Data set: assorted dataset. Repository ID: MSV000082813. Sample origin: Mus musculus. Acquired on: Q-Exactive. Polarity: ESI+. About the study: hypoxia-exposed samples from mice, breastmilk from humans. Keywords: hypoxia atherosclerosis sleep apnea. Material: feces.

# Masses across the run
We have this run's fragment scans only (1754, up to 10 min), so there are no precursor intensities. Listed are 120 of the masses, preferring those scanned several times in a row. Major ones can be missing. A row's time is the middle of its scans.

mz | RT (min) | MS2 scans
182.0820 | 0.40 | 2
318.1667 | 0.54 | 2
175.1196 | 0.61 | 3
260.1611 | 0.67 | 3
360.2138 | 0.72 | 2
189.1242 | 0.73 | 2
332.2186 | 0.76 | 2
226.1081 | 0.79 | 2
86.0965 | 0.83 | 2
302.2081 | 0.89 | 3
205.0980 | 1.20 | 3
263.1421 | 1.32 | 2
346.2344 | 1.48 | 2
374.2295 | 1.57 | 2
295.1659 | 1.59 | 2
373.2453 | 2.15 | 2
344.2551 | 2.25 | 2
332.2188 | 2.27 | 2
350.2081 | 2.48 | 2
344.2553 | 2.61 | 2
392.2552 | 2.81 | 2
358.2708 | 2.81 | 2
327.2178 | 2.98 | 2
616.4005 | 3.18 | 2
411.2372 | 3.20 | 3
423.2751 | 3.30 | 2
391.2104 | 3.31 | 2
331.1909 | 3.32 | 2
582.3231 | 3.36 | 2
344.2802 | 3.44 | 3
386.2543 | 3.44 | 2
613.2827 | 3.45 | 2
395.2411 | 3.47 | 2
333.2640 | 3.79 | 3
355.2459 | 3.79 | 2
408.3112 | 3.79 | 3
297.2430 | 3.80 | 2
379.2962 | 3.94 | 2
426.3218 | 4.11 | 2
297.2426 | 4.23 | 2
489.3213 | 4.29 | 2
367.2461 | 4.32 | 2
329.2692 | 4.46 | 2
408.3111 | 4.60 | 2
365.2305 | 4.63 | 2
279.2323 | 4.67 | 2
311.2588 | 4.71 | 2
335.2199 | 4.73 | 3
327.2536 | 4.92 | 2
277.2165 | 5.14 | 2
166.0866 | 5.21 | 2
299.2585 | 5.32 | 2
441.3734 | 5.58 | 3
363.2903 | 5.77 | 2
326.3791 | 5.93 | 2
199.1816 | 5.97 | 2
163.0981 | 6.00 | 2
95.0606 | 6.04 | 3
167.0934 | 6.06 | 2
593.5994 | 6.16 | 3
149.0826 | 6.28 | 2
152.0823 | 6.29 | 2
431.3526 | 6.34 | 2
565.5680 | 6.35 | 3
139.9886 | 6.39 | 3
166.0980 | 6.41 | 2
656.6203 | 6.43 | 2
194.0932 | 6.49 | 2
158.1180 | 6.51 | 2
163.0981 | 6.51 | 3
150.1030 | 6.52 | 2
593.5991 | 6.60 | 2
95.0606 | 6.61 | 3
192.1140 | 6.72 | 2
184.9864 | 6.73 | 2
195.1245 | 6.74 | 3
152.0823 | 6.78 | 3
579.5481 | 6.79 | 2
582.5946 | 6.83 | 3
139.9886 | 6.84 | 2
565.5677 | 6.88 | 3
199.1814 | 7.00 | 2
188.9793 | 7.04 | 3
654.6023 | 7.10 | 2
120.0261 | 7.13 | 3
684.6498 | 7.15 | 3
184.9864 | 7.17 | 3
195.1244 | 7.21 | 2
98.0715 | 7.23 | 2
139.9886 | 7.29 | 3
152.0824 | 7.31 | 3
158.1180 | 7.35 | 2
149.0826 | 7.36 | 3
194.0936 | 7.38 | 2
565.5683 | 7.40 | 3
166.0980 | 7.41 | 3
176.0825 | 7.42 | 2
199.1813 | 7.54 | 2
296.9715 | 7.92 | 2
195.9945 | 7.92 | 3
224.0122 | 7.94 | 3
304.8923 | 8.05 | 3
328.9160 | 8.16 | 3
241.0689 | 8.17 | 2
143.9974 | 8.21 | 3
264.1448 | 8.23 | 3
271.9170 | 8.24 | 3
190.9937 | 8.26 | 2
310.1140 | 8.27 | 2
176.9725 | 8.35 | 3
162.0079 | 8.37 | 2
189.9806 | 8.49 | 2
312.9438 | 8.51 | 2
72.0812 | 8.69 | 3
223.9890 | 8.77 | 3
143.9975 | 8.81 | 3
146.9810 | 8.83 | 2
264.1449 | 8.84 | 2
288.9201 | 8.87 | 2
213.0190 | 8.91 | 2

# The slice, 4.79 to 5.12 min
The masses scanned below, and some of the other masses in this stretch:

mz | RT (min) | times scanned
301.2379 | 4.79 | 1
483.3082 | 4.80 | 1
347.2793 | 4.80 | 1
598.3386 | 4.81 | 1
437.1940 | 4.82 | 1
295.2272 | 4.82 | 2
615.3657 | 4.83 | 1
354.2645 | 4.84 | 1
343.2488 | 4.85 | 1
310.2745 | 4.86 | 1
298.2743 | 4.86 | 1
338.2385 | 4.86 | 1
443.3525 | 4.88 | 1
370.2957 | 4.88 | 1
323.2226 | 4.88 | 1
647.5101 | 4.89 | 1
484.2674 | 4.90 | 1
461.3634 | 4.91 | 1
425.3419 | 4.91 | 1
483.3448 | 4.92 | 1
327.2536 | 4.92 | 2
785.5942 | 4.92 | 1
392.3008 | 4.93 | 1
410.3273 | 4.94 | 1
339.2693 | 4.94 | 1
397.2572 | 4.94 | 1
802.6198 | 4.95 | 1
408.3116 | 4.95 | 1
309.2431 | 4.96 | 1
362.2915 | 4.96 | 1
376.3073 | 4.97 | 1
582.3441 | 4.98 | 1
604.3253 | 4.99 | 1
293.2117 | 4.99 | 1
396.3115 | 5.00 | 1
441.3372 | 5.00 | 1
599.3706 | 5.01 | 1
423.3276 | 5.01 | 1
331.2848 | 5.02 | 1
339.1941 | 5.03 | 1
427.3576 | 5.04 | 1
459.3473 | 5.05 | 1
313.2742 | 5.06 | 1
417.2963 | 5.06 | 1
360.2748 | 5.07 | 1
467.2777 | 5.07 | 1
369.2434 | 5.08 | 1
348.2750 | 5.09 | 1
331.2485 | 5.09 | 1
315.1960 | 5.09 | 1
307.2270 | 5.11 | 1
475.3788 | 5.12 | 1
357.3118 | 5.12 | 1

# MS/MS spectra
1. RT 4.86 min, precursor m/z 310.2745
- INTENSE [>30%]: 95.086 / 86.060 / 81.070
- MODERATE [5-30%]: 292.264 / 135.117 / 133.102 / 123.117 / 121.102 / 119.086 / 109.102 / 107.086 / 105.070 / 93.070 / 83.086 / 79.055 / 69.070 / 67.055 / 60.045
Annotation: Composition C19H36NO2+; not identified further.
Assigned peaks: 60.045 C2H6NO+; 67.055 C5H7+; 69.070 C5H9+; 79.055 C6H7+; 81.070 C6H9+; 83.086 C6H11+; 86.060 C4H8NO+; 93.070 C7H9+; 95.086 C7H11+; 105.070 C8H9+; 107.086 C8H11+; 109.102 C8H13+; 119.086 C9H11+; 121.102 C9H13+; 123.117 C9H15+; 133.102 C10H13+; 135.117 C10H15+; 292.264 C19H34NO+

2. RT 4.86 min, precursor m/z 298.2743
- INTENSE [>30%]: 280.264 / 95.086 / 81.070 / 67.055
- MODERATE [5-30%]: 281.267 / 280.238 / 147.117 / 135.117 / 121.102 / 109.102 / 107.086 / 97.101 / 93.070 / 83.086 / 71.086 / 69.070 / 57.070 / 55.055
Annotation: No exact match. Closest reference: SPB 17:1;O2 ([M+H]+ 286.2741), shifted by +12.0000 (+C). So [M+H]+ of C18H35NO2. The scaffold is a hypothesis.
Assigned peaks: 55.055 C4H7+; 57.070 C4H9+; 67.055 C5H7+; 69.070 C5H9+; 71.086 C5H11+; 81.070 C6H9+; 83.086 C6H11+; 93.070 C7H9+; 95.086 C7H11+; 97.101 C7H13+; 107.086 C8H11+; 109.102 C8H13+; 121.102 C9H13+; 135.117 C10H15+; 147.117 C11H15+; 280.264 C18H34NO+

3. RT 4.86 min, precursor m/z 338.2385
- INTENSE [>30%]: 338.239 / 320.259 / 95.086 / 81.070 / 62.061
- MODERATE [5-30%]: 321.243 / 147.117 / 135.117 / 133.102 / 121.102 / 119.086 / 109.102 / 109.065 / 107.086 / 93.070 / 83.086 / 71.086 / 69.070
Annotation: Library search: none. No confident formula. Low-mass fragments fit 135.117 C10H15+, 133.102 C10H13+, 121.102 C9H13+, 119.086 C9H11+, 109.102 C8H13+, 109.065 C7H9O+, 107.086 C8H11+, 95.086 C7H11+, 93.070 C7H9+, 83.086 C6H11+, 81.070 C6H9+, 71.086 C5H11+, 69.070 C5H9+, 62.061 C2H8NO+.

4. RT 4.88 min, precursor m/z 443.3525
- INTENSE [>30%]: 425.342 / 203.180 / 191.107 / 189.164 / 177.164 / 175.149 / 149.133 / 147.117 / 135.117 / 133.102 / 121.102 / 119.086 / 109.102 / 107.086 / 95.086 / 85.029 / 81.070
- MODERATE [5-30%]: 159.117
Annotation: Composition C29H47O3+; not identified further.
Assigned peaks: 81.070 C6H9+; 85.029 C4H5O2+; 95.086 C7H11+; 107.086 C8H11+; 109.102 C8H13+; 119.086 C9H11+; 121.102 C9H13+; 133.102 C10H13+; 135.117 C10H15+; 147.117 C11H15+; 149.133 C11H17+; 159.117 C12H15+; 175.149 C13H19+; 177.164 C13H21+; 189.164 C14H21+; 191.107 C12H15O2+; 203.180 C15H23+; 425.342 C29H45O2+

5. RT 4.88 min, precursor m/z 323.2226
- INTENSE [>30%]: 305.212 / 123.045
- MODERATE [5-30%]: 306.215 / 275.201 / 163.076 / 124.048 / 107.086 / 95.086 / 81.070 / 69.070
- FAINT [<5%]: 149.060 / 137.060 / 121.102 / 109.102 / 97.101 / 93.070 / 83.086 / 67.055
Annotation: Composition C19H31O4+; not identified further.
Assigned peaks: 67.055 C5H7+; 69.070 C5H9+; 81.070 C6H9+; 83.086 C6H11+; 95.086 C7H11+; 97.101 C7H13+; 107.086 C8H11+; 109.102 C8H13+; 123.045 C7H7O2+; 149.060 C9H9O2+; 163.076 C10H11O2+; 275.201 C18H27O2+; 305.212 C19H29O3+

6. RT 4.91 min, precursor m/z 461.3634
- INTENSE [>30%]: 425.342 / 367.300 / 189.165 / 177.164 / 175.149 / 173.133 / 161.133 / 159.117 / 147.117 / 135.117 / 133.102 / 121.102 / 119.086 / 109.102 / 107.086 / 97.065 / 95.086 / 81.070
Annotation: Level 3: related to the [M+H-H2O]+ ion of Panaxatriol, CC1(C)CCCC(C)(C2CCC3(C)C2C(O)CC2C4(C)CCC(O)C(C)(C)C4C(O)CC23C)O1, with +O -CH2 (+1.9793 Da). That gives C29H49O4+. The scaffold is a hypothesis.
Assigned peaks: 81.070 C6H9+; 95.086 C7H11+; 97.065 C6H9O+; 107.086 C8H11+; 109.102 C8H13+; 119.086 C9H11+; 121.102 C9H13+; 133.102 C10H13+; 135.117 C10H15+; 147.117 C11H15+; 159.117 C12H15+; 161.133 C12H17+; 173.133 C13H17+; 175.149 C13H19+; 177.164 C13H21+; 189.165 C14H21+; 425.342 C29H45O2+

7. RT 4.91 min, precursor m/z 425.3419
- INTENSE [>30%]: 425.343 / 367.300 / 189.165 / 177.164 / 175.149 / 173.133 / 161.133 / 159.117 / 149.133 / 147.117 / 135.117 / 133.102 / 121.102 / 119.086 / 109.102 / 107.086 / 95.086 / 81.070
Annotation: Composition C29H45O2+; not identified further.
Assigned peaks: 81.070 C6H9+; 95.086 C7H11+; 107.086 C8H11+; 109.102 C8H13+; 119.086 C9H11+; 121.102 C9H13+; 133.102 C10H13+; 135.117 C10H15+; 147.117 C11H15+; 149.133 C11H17+; 159.117 C12H15+; 161.133 C12H17+; 173.133 C13H17+; 175.149 C13H19+; 177.164 C13H21+; 189.165 C14H21+; 367.300 C26H39O+; 425.343 C29H45O2+ (precursor)

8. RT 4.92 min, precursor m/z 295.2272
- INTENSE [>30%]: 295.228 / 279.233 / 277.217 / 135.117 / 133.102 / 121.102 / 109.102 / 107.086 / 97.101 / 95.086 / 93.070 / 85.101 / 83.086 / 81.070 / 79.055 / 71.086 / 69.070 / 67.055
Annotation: Composition C18H31O3+; not identified further.
Assigned peaks: 67.055 C5H7+; 69.070 C5H9+; 71.086 C5H11+; 79.055 C6H7+; 81.070 C6H9+; 83.086 C6H11+; 85.101 C6H13+; 93.070 C7H9+; 95.086 C7H11+; 97.101 C7H13+; 107.086 C8H11+; 109.102 C8H13+; 121.102 C9H13+; 133.102 C10H13+; 135.117 C10H15+; 277.217 C18H29O2+; 295.228 C18H31O3+ (precursor)

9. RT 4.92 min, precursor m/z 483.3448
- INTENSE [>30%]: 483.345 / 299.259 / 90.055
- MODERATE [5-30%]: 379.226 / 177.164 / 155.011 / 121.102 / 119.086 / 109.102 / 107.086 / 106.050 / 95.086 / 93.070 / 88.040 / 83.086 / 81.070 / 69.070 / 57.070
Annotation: Likely formula C29H48O4 ([M+Na]+, ion C29H48NaO4+). This ion alone may not settle the call.
Assigned peaks: 57.070 C4H9+; 69.070 C5H9+; 81.070 C6H9+; 83.086 C6H11+; 93.070 C7H9+; 95.086 C7H11+; 107.086 C8H11+; 109.102 C8H13+; 119.086 C9H11+; 121.102 C9H13+; 177.164 C13H21+; 299.259 C18H35O3+; 483.345 C29H48NaO4+ (precursor)

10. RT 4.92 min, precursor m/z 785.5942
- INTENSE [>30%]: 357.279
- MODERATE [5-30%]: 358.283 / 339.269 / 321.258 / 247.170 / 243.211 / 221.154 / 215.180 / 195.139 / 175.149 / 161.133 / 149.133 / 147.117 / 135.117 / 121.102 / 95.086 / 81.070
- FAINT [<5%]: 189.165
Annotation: Composition C48H81O8+; not identified further. Class: Steroids and steroid derivatives.
Assigned peaks: 81.070 C6H9+; 95.086 C7H11+; 121.102 C9H13+; 135.117 C10H15+; 147.117 C11H15+; 149.133 C11H17+; 161.133 C12H17+; 175.149 C13H19+; 189.165 C14H21+; 195.139 C12H19O2+; 215.180 C16H23+; 221.154 C14H21O2+; 243.211 C18H27+; 247.170 C16H23O2+; 321.258 C24H33+; 339.269 C24H35O+; 357.279 C24H37O2+

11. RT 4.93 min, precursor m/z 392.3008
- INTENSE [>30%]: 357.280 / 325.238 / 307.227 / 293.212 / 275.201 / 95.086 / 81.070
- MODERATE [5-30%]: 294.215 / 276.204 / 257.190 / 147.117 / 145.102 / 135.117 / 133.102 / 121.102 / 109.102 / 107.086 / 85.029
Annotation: Likely formula C20H38O6 ([M+NH4]+, ion C20H42NO6+). Class: Fatty Acyls.
Chance of each structure for C20H38O6 [M+NH4]+: Dimethyl (+/-)-phloionate, COC(=O)CCCCCCCC(O)C(O)CCCCCCCC(=O)OC, p=20%; something else, p=80%
Assigned peaks: 81.070 C6H9+; 85.029 C4H5O2+; 95.086 C7H11+; 107.086 C8H11+; 109.102 C8H13+; 121.102 C9H13+; 133.102 C10H13+; 135.117 C10H15+; 145.102 C11H13+; 147.117 C11H15+; 275.201 C18H27O2+; 293.212 C18H29O3+; 307.227 C19H31O3+; 325.238 C19H33O4+

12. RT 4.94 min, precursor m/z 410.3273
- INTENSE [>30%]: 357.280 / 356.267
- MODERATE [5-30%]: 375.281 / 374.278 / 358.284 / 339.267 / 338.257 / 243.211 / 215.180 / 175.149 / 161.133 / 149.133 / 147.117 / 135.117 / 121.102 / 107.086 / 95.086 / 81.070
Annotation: Likely Deoxycholic acid, CC(CCC(=O)O)C1CCC2C3CCC4CC(O)CCC4(C)C3CC(O)C12C or a close isomer (C24H40O4, [M+NH4]+).
Chance of each structure for C24H40O4 [M+NH4]+: Deoxycholic acid, CC(CCC(=O)O)C1CCC2C3CCC4CC(O)CCC4(C)C3CC(O)C12C, p=20%; Hyodeoxycholic acid, CC(CCC(=O)O)C1CCC2C3CC(O)C4CC(O)CCC4(C)C3CCC12C, p=8%; ChenoDeoxyCholic acid, CC(CCC(=O)O)C1CCC2C3C(O)CC4CC(O)CCC4(C)C3CCC12C, p=8%; CC(CCC(=O)O)C1CCC2C3CCC4CC(O)CCC4(C)C3C(O)CC12C, p=4%; 11beta,12beta-Dihydroxy-5beta-cholan-24-oic Acid, CC(CCC(=O)O)C1CCC2C3CCC4CCCCC4(C)C3C(O)C(O)C12C, p=4%; something else, p=56%
Assigned peaks: 81.070 C6H9+; 95.086 C7H11+; 107.086 C8H11+; 121.102 C9H13+; 135.117 C10H15+; 147.117 C11H15+; 149.133 C11H17+; 161.133 C12H17+; 175.149 C13H19+; 215.180 C16H23+; 357.280 C24H37O2+

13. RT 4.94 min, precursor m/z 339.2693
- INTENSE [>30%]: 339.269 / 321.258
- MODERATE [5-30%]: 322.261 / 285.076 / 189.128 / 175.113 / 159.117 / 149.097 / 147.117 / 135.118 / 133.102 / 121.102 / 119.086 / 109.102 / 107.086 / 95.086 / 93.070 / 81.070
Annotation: Best ion formula, uncertain: C24H35O+.
Assigned peaks: 81.070 C6H9+; 93.070 C7H9+; 95.086 C7H11+; 107.086 C8H11+; 109.102 C8H13+; 119.086 C9H11+; 121.102 C9H13+; 133.102 C10H13+; 135.118 C10H15+; 147.117 C11H15+; 149.097 C10H13O+; 159.117 C12H15+; 175.113 C12H15O+; 189.128 C13H17O+; 321.258 C24H33+; 339.269 C24H35O+ (precursor)

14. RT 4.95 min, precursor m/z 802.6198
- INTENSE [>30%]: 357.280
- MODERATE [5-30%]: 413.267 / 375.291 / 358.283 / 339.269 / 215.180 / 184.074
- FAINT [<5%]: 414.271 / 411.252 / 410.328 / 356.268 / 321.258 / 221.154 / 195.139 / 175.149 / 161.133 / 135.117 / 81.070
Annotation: Elutes with scan 12, and together they fit one molecule, C24H40O4, as [M+NH4]+ there and [2M+NH4]+ here. That would make the ion C48H84NO8+.
Assigned peaks: 135.117 C10H15+; 195.139 C12H19O2+; 215.180 C16H23+; 339.269 C24H35O+; 357.280 C24H37O2+; 375.291 C24H39O3+; 410.328 C24H44NO4+

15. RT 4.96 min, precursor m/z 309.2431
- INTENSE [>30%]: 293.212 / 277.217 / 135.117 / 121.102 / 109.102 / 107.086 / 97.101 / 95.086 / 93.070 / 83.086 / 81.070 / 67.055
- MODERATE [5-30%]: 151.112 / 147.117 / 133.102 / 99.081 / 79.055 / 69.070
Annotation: Composition C19H33O3+; not identified further. Class: Fatty Acyls.
Assigned peaks: 67.055 C5H7+; 69.070 C5H9+; 79.055 C6H7+; 81.070 C6H9+; 83.086 C6H11+; 93.070 C7H9+; 95.086 C7H11+; 97.101 C7H13+; 99.081 C6H11O+; 107.086 C8H11+; 109.102 C8H13+; 121.102 C9H13+; 133.102 C10H13+; 135.117 C10H15+; 147.117 C11H15+; 151.112 C10H15O+; 277.217 C18H29O2+; 293.212 C18H29O3+

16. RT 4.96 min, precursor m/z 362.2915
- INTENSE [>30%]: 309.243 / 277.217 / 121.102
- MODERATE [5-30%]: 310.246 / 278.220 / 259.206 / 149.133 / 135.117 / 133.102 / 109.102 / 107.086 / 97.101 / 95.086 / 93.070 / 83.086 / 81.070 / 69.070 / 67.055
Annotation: A weak lead: FA 18:1;O3 methyl ester, C19H36O5, [M+NH4]+.
Assigned peaks: 67.055 C5H7+; 69.070 C5H9+; 81.070 C6H9+; 83.086 C6H11+; 93.070 C7H9+; 95.086 C7H11+; 97.101 C7H13+; 107.086 C8H11+; 109.102 C8H13+; 121.102 C9H13+; 133.102 C10H13+; 135.117 C10H15+; 149.133 C11H17+; 259.206 C18H27O+; 277.217 C18H29O2+; 309.243 C19H33O3+

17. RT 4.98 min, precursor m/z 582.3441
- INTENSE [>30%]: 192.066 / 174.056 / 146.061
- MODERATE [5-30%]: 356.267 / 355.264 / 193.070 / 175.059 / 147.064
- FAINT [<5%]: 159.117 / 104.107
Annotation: Likely formula C34H47NO7 ([M+H]+, ion C34H48NO7+). Class: Steroids and steroid derivatives.
Chance of each structure for C34H47NO7 [M+H]+: CC(CCC(=O)O)C1CCC2C3C(O)CC4CC(OC(=O)CC5C(=O)Nc6ccccc65)CCC4(C)C3CC(O)C12C (in silico), p=17%; something else, p=83%
Assigned peaks: 146.061 C9H8NO+; 174.056 C10H8NO2+; 192.066 C10H10NO3+; 355.264 C24H35O2+

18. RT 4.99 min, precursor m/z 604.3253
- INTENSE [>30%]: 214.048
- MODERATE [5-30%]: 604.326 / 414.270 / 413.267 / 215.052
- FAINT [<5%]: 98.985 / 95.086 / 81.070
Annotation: Elutes with scan 17, and the two masses fit one molecule, C34H47NO7, as [M+H]+ there and [M+Na]+ here. So this ion is probably C34H47NNaO7+.
Assigned peaks: 214.048 C10H9NNaO3+; 413.267 C24H38NaO4+; 604.326 C34H47NNaO7+ (precursor)

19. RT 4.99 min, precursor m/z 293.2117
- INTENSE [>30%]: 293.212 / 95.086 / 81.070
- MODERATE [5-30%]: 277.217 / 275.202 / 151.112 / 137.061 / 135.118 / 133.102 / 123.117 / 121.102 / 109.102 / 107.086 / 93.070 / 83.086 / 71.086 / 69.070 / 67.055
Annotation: Composition C18H29O3+; not identified further.
Assigned peaks: 67.055 C5H7+; 69.070 C5H9+; 71.086 C5H11+; 81.070 C6H9+; 83.086 C6H11+; 93.070 C7H9+; 95.086 C7H11+; 107.086 C8H11+; 109.102 C8H13+; 121.102 C9H13+; 123.117 C9H15+; 133.102 C10H13+; 135.118 C10H15+; 137.061 C8H9O2+; 151.112 C10H15O+; 275.202 C18H27O2+; 293.212 C18H29O3+ (precursor)

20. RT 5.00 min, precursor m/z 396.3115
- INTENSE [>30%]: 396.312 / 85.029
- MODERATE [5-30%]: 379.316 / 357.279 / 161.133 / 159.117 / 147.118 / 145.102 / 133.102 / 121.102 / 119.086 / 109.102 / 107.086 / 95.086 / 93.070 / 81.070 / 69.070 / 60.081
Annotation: Composition C23H42NO4+; not identified further. Class: Fatty Acyls.
Assigned peaks: 60.081 C3H10N+; 69.070 C5H9+; 81.070 C6H9+; 85.029 C4H5O2+; 93.070 C7H9+; 95.086 C7H11+; 107.086 C8H11+; 109.102 C8H13+; 119.086 C9H11+; 121.102 C9H13+; 133.102 C10H13+; 145.102 C11H13+; 147.118 C11H15+; 159.117 C12H15+; 161.133 C12H17+; 396.312 C23H42NO4+ (precursor)

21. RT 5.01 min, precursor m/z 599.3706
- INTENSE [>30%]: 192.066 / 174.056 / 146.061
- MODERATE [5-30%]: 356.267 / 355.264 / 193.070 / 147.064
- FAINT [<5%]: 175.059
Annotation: Appears at about the same time as scan 17, and together they fit one molecule, C34H47NO7, as [M+H]+ there and [M+NH4]+ here. The ion is then C34H51N2O7+.
Chance of each structure for C34H47NO7 [M+NH4]+: CC(CCC(=O)O)C1CCC2C3C(O)CC4CC(OC(=O)CC5C(=O)Nc6ccccc65)CCC4(C)C3CC(O)C12C (in silico), p=15%; something else, p=85%
Assigned peaks: 146.061 C9H8NO+; 174.056 C10H8NO2+; 192.066 C10H10NO3+; 355.264 C24H35O2+

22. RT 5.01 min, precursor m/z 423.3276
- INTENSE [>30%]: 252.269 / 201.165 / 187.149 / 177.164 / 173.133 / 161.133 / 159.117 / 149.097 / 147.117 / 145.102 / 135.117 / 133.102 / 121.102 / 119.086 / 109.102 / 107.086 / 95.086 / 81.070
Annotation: Composition C29H43O2+; not identified further.
Assigned peaks: 81.070 C6H9+; 95.086 C7H11+; 107.086 C8H11+; 109.102 C8H13+; 119.086 C9H11+; 121.102 C9H13+; 133.102 C10H13+; 135.117 C10H15+; 145.102 C11H13+; 147.117 C11H15+; 149.097 C10H13O+; 159.117 C12H15+; 161.133 C12H17+; 173.133 C13H17+; 177.164 C13H21+; 187.149 C14H19+; 201.165 C15H21+

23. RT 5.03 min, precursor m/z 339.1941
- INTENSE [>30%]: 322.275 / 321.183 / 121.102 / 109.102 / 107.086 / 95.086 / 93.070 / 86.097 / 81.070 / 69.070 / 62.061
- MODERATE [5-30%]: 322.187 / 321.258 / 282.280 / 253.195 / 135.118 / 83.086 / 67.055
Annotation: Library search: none. No confident formula. Mass differences fit H2O to 321.183. Low-mass fragments fit 135.118 C10H15+, 121.102 C9H13+, 109.102 C8H13+, 107.086 C8H11+, 95.086 C7H11+, 93.070 C7H9+, 86.097 C5H12N+, 83.086 C6H11+, 81.070 C6H9+, 69.070 C5H9+, 67.055 C5H7+, 62.061 C2H8NO+. Commonly read as 86.097 (leucine or isoleucine immonium), though other structures fit.

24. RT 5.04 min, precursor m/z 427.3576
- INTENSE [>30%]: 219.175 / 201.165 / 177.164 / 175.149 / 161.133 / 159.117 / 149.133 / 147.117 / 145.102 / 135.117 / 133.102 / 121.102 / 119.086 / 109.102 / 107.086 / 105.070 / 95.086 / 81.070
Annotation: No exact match. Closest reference: 24(S)-hydroxycholesterol, CC(C)C(O)CCC(C)C1CCC2C3CC=C4CC(O)CCC4(C)C3CCC12C ([M+H-H2O]+ 385.3465), shifted by +42.0106 (+C2H2O). That gives C29H47O2+. The formula is firmer than the structure.
Assigned peaks: 81.070 C6H9+; 95.086 C7H11+; 105.070 C8H9+; 107.086 C8H11+; 109.102 C8H13+; 119.086 C9H11+; 121.102 C9H13+; 133.102 C10H13+; 135.117 C10H15+; 145.102 C11H13+; 147.117 C11H15+; 149.133 C11H17+; 159.117 C12H15+; 161.133 C12H17+; 175.149 C13H19+; 177.164 C13H21+; 201.165 C15H21+; 219.175 C15H23O+

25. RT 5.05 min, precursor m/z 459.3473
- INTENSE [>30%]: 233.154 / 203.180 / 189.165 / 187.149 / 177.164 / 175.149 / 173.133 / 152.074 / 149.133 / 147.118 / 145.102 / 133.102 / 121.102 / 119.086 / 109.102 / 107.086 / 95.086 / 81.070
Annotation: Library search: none. No confident formula. Low-mass fragments fit 173.133 C13H17+, 149.133 C11H17+, 147.118 C11H15+, 145.102 C11H13+, 133.102 C10H13+, 121.102 C9H13+, 119.086 C9H11+, 109.102 C8H13+, 107.086 C8H11+, 95.086 C7H11+, 81.070 C6H9+.

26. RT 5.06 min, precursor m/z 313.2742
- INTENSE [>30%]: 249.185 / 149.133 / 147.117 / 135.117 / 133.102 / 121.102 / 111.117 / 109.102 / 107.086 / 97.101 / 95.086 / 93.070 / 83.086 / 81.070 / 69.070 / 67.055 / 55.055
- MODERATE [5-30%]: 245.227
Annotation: Composition C19H37O3+; not identified further. Class: Fatty Acyls.
Assigned peaks: 55.055 C4H7+; 67.055 C5H7+; 69.070 C5H9+; 81.070 C6H9+; 83.086 C6H11+; 93.070 C7H9+; 95.086 C7H11+; 97.101 C7H13+; 107.086 C8H11+; 109.102 C8H13+; 111.117 C8H15+; 121.102 C9H13+; 133.102 C10H13+; 135.117 C10H15+; 147.117 C11H15+; 149.133 C11H17+; 245.227 C18H29+

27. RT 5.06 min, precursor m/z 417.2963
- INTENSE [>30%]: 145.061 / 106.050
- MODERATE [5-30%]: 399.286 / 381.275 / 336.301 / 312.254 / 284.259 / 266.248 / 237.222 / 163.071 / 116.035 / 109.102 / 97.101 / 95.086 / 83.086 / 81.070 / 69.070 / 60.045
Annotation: Likely formula C21H40N2O6 ([M+H]+, ion C21H41N2O6+). Class: Carboxylic acids and derivatives.
Chance of each structure for C21H40N2O6 [M+H]+: CCCCCCCCCCCCCC(O)CC(=O)NCC(=O)NC(CO)C(=O)O (in silico), p=15%; CC(C)CCCCCCCCCCC(O)CC(=O)NCC(=O)NC(CO)C(=O)O (in silico), p=6%; something else, p=79%
Assigned peaks: 60.045 C2H6NO+; 69.070 C5H9+; 81.070 C6H9+; 83.086 C6H11+; 95.086 C7H11+; 97.101 C7H13+; 106.050 C3H8NO3+; 109.102 C8H13+; 116.035 C4H6NO3+; 145.061 C5H9N2O3+; 163.071 C5H11N2O4+; 237.222 C16H29O+; 266.248 C17H32NO+; 284.259 C17H34NO2+; 312.254 C18H34NO3+; 381.275 C21H37N2O4+; 399.286 C21H39N2O5+

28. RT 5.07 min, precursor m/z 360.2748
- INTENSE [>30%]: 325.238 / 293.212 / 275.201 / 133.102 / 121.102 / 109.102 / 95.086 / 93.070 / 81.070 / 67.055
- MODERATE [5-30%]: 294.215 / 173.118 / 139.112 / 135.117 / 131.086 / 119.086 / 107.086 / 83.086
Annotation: A weak lead: FA 18:2;O3 methyl ester, C19H34O5, [M+NH4]+.
Assigned peaks: 67.055 C5H7+; 81.070 C6H9+; 83.086 C6H11+; 93.070 C7H9+; 95.086 C7H11+; 107.086 C8H11+; 109.102 C8H13+; 119.086 C9H11+; 121.102 C9H13+; 131.086 C10H11+; 133.102 C10H13+; 135.117 C10H15+; 139.112 C9H15O+; 173.118 C9H17O3+; 275.201 C18H27O2+; 293.212 C18H29O3+; 325.238 C19H33O4+

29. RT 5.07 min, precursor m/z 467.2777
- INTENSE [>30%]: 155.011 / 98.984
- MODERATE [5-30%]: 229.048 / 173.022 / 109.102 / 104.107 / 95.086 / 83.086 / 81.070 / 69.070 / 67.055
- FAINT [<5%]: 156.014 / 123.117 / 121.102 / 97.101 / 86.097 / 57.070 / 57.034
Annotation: Composition C22H44O8P+; not identified further. Class: Glycerophospholipids.
Assigned peaks: 67.055 C5H7+; 69.070 C5H9+; 81.070 C6H9+; 83.086 C6H11+; 95.086 C7H11+; 98.984 H4O4P+; 109.102 C8H13+; 123.117 C9H15+; 155.011 C3H8O5P+; 173.022 C3H10O6P+; 229.048 C6H14O7P+

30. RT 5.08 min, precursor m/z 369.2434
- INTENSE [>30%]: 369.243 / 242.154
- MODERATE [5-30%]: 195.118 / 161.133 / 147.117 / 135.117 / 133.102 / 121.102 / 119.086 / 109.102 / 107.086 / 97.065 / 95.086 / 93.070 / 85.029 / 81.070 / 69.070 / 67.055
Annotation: Best ion formula, uncertain: C24H33O3+.
Assigned peaks: 67.055 C5H7+; 69.070 C5H9+; 81.070 C6H9+; 85.029 C4H5O2+; 93.070 C7H9+; 95.086 C7H11+; 97.065 C6H9O+; 107.086 C8H11+; 109.102 C8H13+; 119.086 C9H11+; 121.102 C9H13+; 133.102 C10H13+; 135.117 C10H15+; 147.117 C11H15+; 161.133 C12H17+; 195.118 C15H15+; 369.243 C24H33O3+ (precursor)

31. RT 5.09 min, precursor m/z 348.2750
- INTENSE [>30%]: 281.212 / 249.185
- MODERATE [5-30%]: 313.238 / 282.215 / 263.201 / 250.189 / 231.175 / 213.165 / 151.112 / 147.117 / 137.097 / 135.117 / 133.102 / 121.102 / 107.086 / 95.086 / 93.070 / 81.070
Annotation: Likely formula C18H34O5 ([M+NH4]+, ion C18H38NO5+). Class: Fatty Acyls.
Chance of each structure for C18H34O5 [M+NH4]+: COC(=O)CCCCCCCC(O)CCCCCCC(=O)OC (in silico), p=11%; COC(=O)CCCCCCCCC(O)CCCCCC(=O)OC (in silico), p=3%; something else, p=86%
Assigned peaks: 81.070 C6H9+; 93.070 C7H9+; 95.086 C7H11+; 107.086 C8H11+; 121.102 C9H13+; 133.102 C10H13+; 135.117 C10H15+; 137.097 C9H13O+; 147.117 C11H15+; 151.112 C10H15O+; 231.175 C16H23O+; 249.185 C16H25O2+; 263.201 C17H27O2+; 281.212 C17H29O3+; 313.238 C18H33O4+

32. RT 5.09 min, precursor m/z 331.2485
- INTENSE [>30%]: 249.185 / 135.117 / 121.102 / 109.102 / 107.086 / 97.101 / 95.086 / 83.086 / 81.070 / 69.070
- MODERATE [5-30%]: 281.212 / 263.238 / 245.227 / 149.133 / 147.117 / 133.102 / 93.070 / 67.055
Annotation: Comes out with scan 31, and together they fit one molecule, C18H34O5, as [M+NH4]+ there and [M+H]+ here. The ion is then C18H35O5+.
Chance of each structure for C18H34O5 [M+H]+: COC(=O)CCCCCCCC(O)CCCCCCC(=O)OC (in silico), p=12%; something else, p=88%
Assigned peaks: 67.055 C5H7+; 69.070 C5H9+; 81.070 C6H9+; 83.086 C6H11+; 93.070 C7H9+; 95.086 C7H11+; 97.101 C7H13+; 107.086 C8H11+; 109.102 C8H13+; 121.102 C9H13+; 133.102 C10H13+; 135.117 C10H15+; 147.117 C11H15+; 149.133 C11H17+; 249.185 C16H25O2+; 281.212 C17H29O3+

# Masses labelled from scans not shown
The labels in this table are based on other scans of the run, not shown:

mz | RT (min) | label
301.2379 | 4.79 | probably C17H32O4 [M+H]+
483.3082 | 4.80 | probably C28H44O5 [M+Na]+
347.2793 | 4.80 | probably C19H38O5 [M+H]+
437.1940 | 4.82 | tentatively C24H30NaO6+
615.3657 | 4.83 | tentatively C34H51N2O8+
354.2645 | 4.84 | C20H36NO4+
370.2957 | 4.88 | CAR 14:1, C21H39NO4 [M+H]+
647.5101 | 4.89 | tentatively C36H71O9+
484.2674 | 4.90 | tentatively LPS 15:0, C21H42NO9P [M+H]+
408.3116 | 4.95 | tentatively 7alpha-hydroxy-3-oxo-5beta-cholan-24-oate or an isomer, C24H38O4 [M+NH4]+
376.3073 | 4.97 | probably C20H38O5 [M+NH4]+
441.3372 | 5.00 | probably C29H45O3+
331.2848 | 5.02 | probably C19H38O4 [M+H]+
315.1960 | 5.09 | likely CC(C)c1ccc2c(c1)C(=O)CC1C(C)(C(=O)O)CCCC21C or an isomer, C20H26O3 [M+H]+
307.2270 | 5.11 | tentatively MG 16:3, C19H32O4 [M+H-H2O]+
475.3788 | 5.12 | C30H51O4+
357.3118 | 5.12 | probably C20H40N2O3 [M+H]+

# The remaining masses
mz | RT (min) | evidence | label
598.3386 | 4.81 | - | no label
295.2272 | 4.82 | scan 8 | C18H31O3+
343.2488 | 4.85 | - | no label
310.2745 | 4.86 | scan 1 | C19H36NO2+
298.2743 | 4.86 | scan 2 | probably C18H35NO2 [M+H]+
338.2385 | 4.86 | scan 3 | no label
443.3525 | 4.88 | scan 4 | C29H47O3+
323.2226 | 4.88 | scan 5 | C19H31O4+
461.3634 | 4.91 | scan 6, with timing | probably [M+H]+ of the molecule that gives 483.3448 (C29H48O4)
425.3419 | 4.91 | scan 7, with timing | probably [M+H-2H2O]+ of the molecule that gives 483.3448 (C29H48O4)
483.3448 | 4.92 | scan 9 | probably C29H48O4 [M+Na]+
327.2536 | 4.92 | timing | probably [M+H-H2O]+ of the molecule that gives 362.2915 (tentatively FA 18:1;O3 methyl ester)
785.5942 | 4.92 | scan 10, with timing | probably [2M+H]+ of the molecule that gives 410.3273 (likely Deoxycholic acid or an isomer)
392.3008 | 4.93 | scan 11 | probably C20H38O6 [M+NH4]+
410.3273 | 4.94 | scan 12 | likely Deoxycholic acid or an isomer, C24H40O4 [M+NH4]+
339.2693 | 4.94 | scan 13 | tentatively C24H35O+
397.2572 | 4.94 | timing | probably [M+Na]+ of the molecule that gives 392.3008 (C20H38O6)
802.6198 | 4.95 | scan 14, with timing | probably [2M+NH4]+ of the molecule that gives 410.3273 (likely Deoxycholic acid or an isomer)
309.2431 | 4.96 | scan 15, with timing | probably [M+H-2H2O]+ of the molecule that gives 362.2915 (tentatively FA 18:1;O3 methyl ester)
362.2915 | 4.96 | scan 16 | tentatively FA 18:1;O3 methyl ester, C19H36O5 [M+NH4]+
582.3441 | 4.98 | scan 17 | probably C34H47NO7 [M+H]+
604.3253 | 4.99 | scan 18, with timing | probably [M+Na]+ of the molecule that gives 582.3441 (C34H47NO7)
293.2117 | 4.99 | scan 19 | C18H29O3+
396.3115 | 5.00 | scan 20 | C23H42NO4+
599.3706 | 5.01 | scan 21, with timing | probably [M+NH4]+ of the molecule that gives 582.3441 (C34H47NO7)
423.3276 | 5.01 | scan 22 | C29H43O2+
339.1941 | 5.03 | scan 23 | no label
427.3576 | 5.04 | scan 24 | C29H47O2+
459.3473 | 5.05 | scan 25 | no label
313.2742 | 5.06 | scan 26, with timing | probably [M+H-H2O]+ of the molecule that gives 331.2848 (C19H38O4)
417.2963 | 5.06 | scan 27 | probably C21H40N2O6 [M+H]+
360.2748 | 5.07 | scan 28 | tentatively FA 18:2;O3 methyl ester, C19H34O5 [M+NH4]+
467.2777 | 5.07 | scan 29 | C22H44O8P+
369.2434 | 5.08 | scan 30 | tentatively C24H33O3+
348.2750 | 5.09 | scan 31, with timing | probably [M+NH4]+ of the molecule that gives 331.2485 (C18H34O5)
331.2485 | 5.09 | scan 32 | probably C18H34O5 [M+H]+

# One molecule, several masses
- At 4.92 min, 3 masses probably come from one molecule, C29H48O4: 483.3448 [M+Na]+, 461.3634 [M+H]+ and 425.3419 [M+H-2H2O]+.
- At 4.93 min, 2 masses probably come from one molecule, C20H38O6: 392.3008 [M+NH4]+ and 397.2572 [M+Na]+.
- At 4.94 min, 3 masses probably come from one molecule, likely Deoxycholic acid or an isomer (C24H40O4): 410.3273 [M+NH4]+, 785.5942 [2M+H]+ and 802.6198 [2M+NH4]+.
- At 4.96 min, 3 masses probably come from one molecule, tentatively FA 18:1;O3 methyl ester (C19H36O5): 362.2915 [M+NH4]+, 327.2536 [M+H-H2O]+ and 309.2431 [M+H-2H2O]+.
- At 4.98 min, 3 masses probably come from one molecule, C34H47NO7: 582.3441 [M+H]+, 604.3253 [M+Na]+ and 599.3706 [M+NH4]+.
- At 5.02 min, 2 masses probably come from one molecule, C19H38O4: 331.2848 [M+H]+ and 313.2742 [M+H-H2O]+.
- At 5.09 min, 2 masses probably come from one molecule, C18H34O5: 331.2485 [M+H]+ and 348.2750 [M+NH4]+.